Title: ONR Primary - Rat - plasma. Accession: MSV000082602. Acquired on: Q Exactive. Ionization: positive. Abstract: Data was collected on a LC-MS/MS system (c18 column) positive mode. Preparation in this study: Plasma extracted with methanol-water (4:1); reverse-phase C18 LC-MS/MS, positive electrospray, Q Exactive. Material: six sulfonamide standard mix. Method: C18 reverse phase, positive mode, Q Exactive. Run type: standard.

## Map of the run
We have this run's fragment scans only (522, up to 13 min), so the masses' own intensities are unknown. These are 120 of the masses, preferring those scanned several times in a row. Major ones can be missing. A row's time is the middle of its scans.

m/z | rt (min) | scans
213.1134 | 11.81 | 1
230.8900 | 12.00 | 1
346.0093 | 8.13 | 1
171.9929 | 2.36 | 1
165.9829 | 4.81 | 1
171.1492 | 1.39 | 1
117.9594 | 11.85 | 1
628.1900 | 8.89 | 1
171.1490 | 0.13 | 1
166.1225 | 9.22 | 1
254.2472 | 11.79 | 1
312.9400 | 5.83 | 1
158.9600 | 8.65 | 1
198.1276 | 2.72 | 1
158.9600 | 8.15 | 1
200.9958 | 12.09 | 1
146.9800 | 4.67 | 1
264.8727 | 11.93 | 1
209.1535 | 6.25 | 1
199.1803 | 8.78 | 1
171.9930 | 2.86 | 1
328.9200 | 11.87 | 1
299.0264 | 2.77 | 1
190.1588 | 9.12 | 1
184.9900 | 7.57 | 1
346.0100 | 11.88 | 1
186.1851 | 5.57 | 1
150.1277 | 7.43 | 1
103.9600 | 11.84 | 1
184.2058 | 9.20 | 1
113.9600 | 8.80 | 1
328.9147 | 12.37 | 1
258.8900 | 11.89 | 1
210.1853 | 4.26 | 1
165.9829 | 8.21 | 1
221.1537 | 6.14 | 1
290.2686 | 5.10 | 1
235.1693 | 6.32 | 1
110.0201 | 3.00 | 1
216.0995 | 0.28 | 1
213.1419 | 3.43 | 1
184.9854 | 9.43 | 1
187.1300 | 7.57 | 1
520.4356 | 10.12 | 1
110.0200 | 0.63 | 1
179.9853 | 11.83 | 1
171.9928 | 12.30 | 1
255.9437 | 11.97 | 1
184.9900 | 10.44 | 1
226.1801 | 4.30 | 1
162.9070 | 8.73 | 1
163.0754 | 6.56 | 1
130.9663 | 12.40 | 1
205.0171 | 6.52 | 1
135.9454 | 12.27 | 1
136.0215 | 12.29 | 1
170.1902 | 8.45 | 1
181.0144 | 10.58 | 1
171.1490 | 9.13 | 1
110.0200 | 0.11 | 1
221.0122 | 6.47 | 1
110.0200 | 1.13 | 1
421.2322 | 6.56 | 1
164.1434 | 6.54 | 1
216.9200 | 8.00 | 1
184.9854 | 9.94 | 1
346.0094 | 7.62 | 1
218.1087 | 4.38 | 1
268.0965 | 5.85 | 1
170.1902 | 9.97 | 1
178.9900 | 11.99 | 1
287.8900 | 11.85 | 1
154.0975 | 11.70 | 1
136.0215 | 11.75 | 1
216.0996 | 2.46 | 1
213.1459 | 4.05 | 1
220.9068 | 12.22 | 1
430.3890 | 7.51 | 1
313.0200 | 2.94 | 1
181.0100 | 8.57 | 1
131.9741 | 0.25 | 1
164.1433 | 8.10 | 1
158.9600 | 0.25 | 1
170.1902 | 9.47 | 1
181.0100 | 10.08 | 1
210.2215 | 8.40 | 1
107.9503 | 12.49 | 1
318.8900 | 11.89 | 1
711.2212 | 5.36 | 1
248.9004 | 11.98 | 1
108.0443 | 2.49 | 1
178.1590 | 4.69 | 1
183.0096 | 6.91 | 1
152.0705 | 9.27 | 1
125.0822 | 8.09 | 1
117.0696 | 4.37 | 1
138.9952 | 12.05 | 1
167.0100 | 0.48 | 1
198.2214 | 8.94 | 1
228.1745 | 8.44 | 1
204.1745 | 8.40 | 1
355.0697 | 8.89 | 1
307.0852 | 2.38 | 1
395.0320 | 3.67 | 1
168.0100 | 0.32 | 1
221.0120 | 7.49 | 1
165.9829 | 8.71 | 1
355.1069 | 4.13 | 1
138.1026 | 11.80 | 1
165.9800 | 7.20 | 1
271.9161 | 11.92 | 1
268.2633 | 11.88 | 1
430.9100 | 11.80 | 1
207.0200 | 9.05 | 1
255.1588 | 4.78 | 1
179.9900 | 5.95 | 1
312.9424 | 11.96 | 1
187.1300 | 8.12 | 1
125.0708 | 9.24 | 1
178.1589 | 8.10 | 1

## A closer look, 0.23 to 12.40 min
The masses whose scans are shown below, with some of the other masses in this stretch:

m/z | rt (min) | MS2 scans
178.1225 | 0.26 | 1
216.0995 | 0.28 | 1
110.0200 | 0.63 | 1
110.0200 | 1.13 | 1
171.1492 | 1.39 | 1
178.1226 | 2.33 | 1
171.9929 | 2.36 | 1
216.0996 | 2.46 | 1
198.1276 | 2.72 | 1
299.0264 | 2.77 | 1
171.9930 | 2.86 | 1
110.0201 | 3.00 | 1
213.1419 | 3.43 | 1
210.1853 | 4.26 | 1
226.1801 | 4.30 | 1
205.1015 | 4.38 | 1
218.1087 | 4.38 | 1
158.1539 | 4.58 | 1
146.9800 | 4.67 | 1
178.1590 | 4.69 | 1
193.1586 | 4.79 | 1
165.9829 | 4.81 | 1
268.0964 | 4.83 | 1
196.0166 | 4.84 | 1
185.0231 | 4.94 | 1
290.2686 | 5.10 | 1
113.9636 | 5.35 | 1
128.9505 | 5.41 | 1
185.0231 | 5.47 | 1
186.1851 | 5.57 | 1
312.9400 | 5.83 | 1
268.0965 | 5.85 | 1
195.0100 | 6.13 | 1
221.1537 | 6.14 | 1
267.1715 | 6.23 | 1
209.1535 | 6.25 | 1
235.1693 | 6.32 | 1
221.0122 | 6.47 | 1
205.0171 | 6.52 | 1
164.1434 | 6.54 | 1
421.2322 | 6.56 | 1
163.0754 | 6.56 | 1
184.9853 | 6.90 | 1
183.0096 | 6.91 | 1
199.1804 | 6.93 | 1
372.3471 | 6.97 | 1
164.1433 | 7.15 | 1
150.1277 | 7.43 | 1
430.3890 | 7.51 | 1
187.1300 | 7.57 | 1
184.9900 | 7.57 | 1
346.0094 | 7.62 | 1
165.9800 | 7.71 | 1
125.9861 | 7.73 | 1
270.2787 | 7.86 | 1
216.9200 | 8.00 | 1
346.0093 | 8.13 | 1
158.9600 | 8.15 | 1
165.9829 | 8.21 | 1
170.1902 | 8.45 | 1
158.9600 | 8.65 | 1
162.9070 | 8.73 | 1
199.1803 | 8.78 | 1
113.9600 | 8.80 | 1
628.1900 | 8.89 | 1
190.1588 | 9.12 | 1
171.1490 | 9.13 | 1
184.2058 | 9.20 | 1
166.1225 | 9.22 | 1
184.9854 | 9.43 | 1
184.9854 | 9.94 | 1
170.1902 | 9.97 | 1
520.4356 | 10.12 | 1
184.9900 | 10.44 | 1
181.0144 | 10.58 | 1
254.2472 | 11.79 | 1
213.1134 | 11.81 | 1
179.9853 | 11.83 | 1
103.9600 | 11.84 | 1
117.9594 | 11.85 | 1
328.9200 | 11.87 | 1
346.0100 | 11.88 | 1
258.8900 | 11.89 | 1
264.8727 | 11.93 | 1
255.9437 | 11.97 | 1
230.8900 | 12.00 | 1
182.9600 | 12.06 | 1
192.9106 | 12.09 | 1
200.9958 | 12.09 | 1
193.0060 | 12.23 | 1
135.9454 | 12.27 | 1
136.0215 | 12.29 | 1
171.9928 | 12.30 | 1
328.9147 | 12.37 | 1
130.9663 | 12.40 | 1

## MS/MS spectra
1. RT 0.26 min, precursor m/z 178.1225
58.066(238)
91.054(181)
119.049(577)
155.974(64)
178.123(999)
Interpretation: Ion formula C11H16NO+; adduct and structure open. Likely class: Benzene and substituted derivatives.
Possible structures for C11H16NO [M]+ (probability): 0.31 (3-formylphenyl)methyl-trimethylazanium, C[N+](C)(C)Cc1cccc(C=O)c1; 0.27 (2-formylphenyl)methyl-trimethylazanium, C[N+](C)(C)Cc1ccccc1C=O; 0.16 trimethyl(phenacyl)azanium, C[N+](C)(C)CC(=O)c1ccccc1; 0.04 (4-formylphenyl)methyl-trimethylazanium, C[N+](C)(C)Cc1ccc(C=O)cc1; 0.22 not listed

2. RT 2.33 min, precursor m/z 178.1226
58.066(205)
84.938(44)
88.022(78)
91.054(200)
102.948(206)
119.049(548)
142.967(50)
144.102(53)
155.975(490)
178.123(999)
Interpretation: Peaks explained: 119.049 C8H7O+, 58.066 C3H8N+. Ion formula C11H16NO+; adduct and structure open.
Possible structures for C11H16NO [M]+ (probability): 0.23 trimethyl(phenacyl)azanium, C[N+](C)(C)CC(=O)c1ccccc1; 0.18 (3-formylphenyl)methyl-trimethylazanium, C[N+](C)(C)Cc1cccc(C=O)c1; 0.17 (2-formylphenyl)methyl-trimethylazanium, C[N+](C)(C)Cc1ccccc1C=O; 0.04 (4-formylphenyl)methyl-trimethylazanium, C[N+](C)(C)Cc1ccc(C=O)cc1; 0.38 not listed

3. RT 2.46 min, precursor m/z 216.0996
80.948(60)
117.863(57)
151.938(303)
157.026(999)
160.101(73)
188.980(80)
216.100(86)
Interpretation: Ion formula C11H15NNaO2+; adduct and structure open. This ion alone may not settle the call.

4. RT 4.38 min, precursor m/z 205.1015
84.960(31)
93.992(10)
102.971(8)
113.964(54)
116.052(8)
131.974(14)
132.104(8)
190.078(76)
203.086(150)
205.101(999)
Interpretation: Ion formula probably C16H13+.

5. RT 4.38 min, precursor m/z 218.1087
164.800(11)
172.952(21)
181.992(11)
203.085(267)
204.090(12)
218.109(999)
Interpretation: Ion C12H13FN3+, likely [M+H]+ of C12H12FN3; structure open. This scan alone may not settle the call.

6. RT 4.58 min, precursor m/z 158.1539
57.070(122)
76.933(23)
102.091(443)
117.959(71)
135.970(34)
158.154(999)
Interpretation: Ion C9H20NO+, likely [M+H]+ of C9H19NO; structure open. This scan alone may not settle the call.

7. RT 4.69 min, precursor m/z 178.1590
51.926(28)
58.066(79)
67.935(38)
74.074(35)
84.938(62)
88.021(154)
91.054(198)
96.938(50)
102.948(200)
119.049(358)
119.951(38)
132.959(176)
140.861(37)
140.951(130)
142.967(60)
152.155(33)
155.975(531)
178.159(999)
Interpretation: Ion formula probably C12H20N+. This ion alone may not settle the call.

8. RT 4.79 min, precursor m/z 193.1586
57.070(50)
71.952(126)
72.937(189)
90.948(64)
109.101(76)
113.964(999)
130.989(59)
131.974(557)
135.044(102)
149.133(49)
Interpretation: Ion formula C13H21O+; adduct and structure open. This scan alone may not settle the call. Some main peaks are unassigned, so the spectrum may be mixed.

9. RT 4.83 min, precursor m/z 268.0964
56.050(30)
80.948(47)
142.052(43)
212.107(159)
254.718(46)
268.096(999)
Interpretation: Peaks explained: 212.107 C14H14NO+, 56.050 C3H6N+. Ion formula C16H14NO3+; adduct and structure open.

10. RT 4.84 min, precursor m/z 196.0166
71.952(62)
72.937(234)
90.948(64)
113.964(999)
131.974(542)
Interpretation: Reads as inorganic or metal-containing ion.

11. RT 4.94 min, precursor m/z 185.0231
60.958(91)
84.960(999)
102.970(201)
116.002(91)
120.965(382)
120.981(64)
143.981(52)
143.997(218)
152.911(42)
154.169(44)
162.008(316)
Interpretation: Probably not a sample metabolite as such: calcium adduct ion, CaC5H9N2O3+.

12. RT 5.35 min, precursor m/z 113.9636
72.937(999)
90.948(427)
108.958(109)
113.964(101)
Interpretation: Probably not a sample metabolite as such: iron adduct ion, FeC2H4NO+.

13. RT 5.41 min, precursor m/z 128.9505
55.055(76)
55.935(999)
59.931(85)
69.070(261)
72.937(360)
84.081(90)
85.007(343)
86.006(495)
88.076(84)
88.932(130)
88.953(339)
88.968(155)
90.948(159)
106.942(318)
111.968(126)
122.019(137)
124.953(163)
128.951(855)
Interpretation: Reads as inorganic or metal-containing ion.

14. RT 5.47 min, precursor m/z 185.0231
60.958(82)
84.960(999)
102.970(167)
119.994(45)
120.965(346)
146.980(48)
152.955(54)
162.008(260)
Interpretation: Reads as inorganic or metal-containing ion.

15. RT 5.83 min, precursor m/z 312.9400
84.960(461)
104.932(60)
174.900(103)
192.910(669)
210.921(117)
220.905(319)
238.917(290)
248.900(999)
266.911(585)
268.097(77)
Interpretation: Reads as inorganic or metal-containing ion.

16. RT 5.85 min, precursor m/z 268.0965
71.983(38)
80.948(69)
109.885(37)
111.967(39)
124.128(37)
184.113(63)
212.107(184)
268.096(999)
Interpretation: Peaks explained: 212.107 C14H14NO+, 184.113 C13H14N+. Ion formula C16H14NO3+; adduct and structure open.

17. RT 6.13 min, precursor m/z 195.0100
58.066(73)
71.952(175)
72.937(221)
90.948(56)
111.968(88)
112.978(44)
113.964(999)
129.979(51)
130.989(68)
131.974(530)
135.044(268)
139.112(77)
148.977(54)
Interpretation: Reads as inorganic or metal-containing ion.

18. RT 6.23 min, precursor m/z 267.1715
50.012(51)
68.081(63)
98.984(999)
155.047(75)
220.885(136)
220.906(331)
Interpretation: Assigned product ions: 155.047 C4H12O4P+, 98.984 H4O4P+. [M+H]+ of C12H27O4P; a weak lead is Tributyl phosphate, CCCCOP(=O)(OCCCC)OCCCC or something close to it.
Possible structures for C12H27O4P [M+H]+ (probability): 0.48 Tributyl phosphate, CCCCOP(=O)(OCCCC)OCCCC; 0.04 Triisobutyl phosphate, CC(C)COP(=O)(OCC(C)C)OCC(C)C; 0.48 not listed

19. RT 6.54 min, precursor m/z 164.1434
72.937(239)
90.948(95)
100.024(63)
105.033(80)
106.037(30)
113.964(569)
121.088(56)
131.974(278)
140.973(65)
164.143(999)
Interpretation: Reads as inorganic or metal-containing ion.

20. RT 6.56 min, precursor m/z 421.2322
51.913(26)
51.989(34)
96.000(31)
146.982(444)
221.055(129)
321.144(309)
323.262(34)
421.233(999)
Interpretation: Fragments: 321.144 C12H27NaO6P+, 221.055 C6H15NaO5P+, 146.982 C2H5NaO4P+. Ion C18H39NaO7P+, likely [M+Na]+ of C18H39O7P; structure open.
Possible structures for C18H39O7P [M+Na]+ (probability): 0.17 Tri(butoxyethyl)phosphate, CCCCOCCOP(=O)(OCCOCCCC)OCCOCCCC; 0.83 not listed

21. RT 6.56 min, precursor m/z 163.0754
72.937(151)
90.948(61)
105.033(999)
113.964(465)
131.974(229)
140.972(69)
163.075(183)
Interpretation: Ion formula C10H11O2+; adduct and structure open.

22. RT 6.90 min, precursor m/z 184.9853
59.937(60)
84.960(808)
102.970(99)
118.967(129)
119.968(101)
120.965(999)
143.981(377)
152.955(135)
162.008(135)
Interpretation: Reads as inorganic or metal-containing ion.

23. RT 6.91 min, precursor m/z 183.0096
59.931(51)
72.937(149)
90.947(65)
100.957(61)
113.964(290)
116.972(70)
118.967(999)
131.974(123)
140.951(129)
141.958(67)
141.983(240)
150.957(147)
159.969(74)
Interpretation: Reads as inorganic or metal-containing ion.

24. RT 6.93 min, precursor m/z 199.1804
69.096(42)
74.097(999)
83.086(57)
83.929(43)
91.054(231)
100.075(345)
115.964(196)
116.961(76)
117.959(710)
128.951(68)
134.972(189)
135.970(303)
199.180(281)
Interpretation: Fragments: 100.075 C5H10NO+, 91.054 C7H7+, 83.086 C6H11+, 74.097 C4H12N+. Ion C11H23N2O+, likely [M+H]+ of C11H22N2O; structure open.
Possible structures for C11H22N2O [M+H]+ (probability): 0.38 3-cyclohexyl-1,1-diethylurea, CCN(CC)C(=O)NC1CCCCC1; 0.62 not listed

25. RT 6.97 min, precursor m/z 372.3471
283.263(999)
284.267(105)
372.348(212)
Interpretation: Ion formula C22H46NO3+; adduct and structure open.

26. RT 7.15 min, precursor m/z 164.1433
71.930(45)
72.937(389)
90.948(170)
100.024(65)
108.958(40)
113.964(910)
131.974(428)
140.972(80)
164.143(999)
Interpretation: Reads as inorganic or metal-containing ion.

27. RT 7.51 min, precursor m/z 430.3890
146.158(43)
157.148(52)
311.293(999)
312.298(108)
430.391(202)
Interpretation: Ion formula C25H52NO4+; adduct and structure open.

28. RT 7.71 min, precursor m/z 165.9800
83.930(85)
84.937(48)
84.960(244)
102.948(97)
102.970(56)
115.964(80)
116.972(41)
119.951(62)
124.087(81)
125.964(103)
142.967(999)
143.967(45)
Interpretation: Reads as inorganic or metal-containing ion.

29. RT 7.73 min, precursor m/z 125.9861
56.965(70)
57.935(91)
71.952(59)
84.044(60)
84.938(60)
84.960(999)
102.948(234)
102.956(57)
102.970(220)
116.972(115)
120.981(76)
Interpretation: Reads as inorganic or metal-containing ion.

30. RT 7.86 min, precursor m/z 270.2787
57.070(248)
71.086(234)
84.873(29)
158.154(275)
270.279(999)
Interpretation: Fragment formulas: 158.154 C9H20NO+, 71.086 C5H11+, 57.070 C4H9+. Ion C17H36NO+, likely [M+H]+ of C17H35NO; structure open.
Possible structures for C17H35NO [M+H]+ (probability): 0.28 N,N-bis(2-ethylhexyl)formamide, CCCCC(CC)CN(C=O)CC(CC)CCCC; 0.06 N,N-dioctylformamide, CCCCCCCCN(C=O)CCCCCCCC; 0.04 N-octylnonanamide, CCCCCCCCNC(=O)CCCCCCCC; 0.62 not listed

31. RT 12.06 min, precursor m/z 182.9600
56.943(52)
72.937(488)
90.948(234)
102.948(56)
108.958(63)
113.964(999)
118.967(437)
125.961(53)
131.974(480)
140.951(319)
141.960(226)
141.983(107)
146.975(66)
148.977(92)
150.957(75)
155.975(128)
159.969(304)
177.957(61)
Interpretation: Reads as inorganic or metal-containing ion.

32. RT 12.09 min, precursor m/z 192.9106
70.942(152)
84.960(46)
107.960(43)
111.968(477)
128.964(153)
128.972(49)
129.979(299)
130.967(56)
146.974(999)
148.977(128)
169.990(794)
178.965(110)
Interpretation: Reads as inorganic or metal-containing ion.

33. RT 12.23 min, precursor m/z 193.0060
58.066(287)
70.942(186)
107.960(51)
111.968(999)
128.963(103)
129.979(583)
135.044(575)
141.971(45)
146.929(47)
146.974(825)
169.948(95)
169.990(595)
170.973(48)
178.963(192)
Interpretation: Reads as inorganic or metal-containing ion.

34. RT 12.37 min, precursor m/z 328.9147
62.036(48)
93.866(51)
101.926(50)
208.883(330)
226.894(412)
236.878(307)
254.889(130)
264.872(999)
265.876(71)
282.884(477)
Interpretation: Reads as inorganic or metal-containing ion.

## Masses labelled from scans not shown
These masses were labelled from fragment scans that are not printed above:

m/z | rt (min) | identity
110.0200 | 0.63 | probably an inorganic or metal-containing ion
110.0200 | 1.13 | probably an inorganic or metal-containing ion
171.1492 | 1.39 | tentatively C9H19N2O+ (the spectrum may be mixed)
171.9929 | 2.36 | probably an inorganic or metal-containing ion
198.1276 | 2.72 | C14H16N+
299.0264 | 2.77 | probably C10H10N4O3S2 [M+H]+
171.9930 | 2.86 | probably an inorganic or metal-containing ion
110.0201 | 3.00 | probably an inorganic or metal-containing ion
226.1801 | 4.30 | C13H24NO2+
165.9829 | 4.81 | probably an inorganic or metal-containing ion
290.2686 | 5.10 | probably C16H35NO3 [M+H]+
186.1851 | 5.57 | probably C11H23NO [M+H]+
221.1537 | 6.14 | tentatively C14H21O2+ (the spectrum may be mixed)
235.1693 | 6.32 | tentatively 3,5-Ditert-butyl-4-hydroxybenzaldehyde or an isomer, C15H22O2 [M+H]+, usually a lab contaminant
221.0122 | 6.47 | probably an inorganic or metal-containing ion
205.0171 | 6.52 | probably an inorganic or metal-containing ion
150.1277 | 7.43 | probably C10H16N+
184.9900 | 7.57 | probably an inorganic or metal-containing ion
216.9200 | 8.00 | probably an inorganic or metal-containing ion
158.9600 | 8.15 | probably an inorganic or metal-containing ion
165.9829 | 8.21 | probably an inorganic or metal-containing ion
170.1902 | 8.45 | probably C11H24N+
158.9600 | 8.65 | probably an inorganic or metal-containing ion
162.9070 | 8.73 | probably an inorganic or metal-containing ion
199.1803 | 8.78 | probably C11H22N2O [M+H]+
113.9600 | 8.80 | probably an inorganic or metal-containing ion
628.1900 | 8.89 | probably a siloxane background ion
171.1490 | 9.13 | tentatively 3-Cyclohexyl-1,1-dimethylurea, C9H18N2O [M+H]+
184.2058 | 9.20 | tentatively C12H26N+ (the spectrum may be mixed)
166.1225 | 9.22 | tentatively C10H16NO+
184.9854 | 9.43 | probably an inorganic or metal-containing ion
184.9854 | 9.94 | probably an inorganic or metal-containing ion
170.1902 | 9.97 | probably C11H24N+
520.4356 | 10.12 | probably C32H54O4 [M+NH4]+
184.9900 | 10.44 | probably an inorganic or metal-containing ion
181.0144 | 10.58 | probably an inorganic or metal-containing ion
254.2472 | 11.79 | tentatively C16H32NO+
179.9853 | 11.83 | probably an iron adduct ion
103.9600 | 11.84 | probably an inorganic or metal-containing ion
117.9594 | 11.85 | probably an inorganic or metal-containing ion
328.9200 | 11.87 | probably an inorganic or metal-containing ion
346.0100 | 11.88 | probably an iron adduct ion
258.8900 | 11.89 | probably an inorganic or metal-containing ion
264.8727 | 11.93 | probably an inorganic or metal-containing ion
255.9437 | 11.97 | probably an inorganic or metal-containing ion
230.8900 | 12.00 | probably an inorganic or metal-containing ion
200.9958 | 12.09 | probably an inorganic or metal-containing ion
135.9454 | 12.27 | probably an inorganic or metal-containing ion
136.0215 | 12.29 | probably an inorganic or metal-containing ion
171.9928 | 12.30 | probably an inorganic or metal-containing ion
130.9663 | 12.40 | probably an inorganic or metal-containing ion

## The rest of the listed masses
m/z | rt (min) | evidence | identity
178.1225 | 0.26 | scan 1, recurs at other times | C11H16NO+ (perhaps background, or a peak's tail)
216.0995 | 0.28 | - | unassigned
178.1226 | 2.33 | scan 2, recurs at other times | C11H16NO+ (perhaps background, or a peak's tail)
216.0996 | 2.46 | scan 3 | probably C11H15NNaO2+
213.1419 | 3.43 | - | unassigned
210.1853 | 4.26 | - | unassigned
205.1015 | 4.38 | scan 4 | tentatively C16H13+
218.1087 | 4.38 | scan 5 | probably C12H12FN3 [M+H]+
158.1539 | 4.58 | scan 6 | probably C9H19NO [M+H]+
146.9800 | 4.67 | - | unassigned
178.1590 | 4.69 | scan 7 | tentatively C12H20N+
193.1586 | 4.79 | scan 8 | probably C13H21O+ (the spectrum may be mixed)
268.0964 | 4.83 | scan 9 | C16H14NO3+
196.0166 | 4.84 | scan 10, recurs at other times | probably an inorganic or metal-containing ion (perhaps background, or a peak's tail)
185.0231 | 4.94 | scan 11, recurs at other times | probably a calcium adduct ion (perhaps background, or a peak's tail)
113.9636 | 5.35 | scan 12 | probably an iron adduct ion
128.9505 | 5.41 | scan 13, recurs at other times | probably an inorganic or metal-containing ion (perhaps background, or a peak's tail)
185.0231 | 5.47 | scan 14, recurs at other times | probably an inorganic or metal-containing ion (perhaps background, or a peak's tail)
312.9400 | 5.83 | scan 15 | probably an inorganic or metal-containing ion
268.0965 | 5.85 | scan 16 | C16H14NO3+
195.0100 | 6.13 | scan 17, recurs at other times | probably an inorganic or metal-containing ion (perhaps background, or a peak's tail)
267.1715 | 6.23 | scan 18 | tentatively Tributyl phosphate or an isomer, C12H27O4P [M+H]+, usually a lab contaminant
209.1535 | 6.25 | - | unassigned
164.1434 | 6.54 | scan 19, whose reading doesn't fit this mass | unassigned
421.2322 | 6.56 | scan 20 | probably C18H39O7P [M+Na]+
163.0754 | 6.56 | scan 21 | C10H11O2+
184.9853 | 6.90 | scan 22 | probably an inorganic or metal-containing ion
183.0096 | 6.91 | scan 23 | probably an inorganic or metal-containing ion
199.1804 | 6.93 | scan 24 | probably C11H22N2O [M+H]+
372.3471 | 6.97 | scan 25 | C22H46NO3+
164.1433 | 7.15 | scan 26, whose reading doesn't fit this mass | unassigned
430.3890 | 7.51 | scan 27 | probably C25H52NO4+
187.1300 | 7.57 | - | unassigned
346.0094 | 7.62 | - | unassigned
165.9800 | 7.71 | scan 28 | probably an inorganic or metal-containing ion
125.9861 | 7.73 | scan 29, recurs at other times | probably an inorganic or metal-containing ion (perhaps background, or a peak's tail)
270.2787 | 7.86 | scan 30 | probably C17H35NO [M+H]+
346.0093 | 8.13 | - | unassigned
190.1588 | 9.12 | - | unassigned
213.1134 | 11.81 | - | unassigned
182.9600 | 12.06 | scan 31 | probably an inorganic or metal-containing ion
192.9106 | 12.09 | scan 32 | probably an inorganic or metal-containing ion
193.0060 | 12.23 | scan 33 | probably an inorganic or metal-containing ion
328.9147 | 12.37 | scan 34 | probably an inorganic or metal-containing ion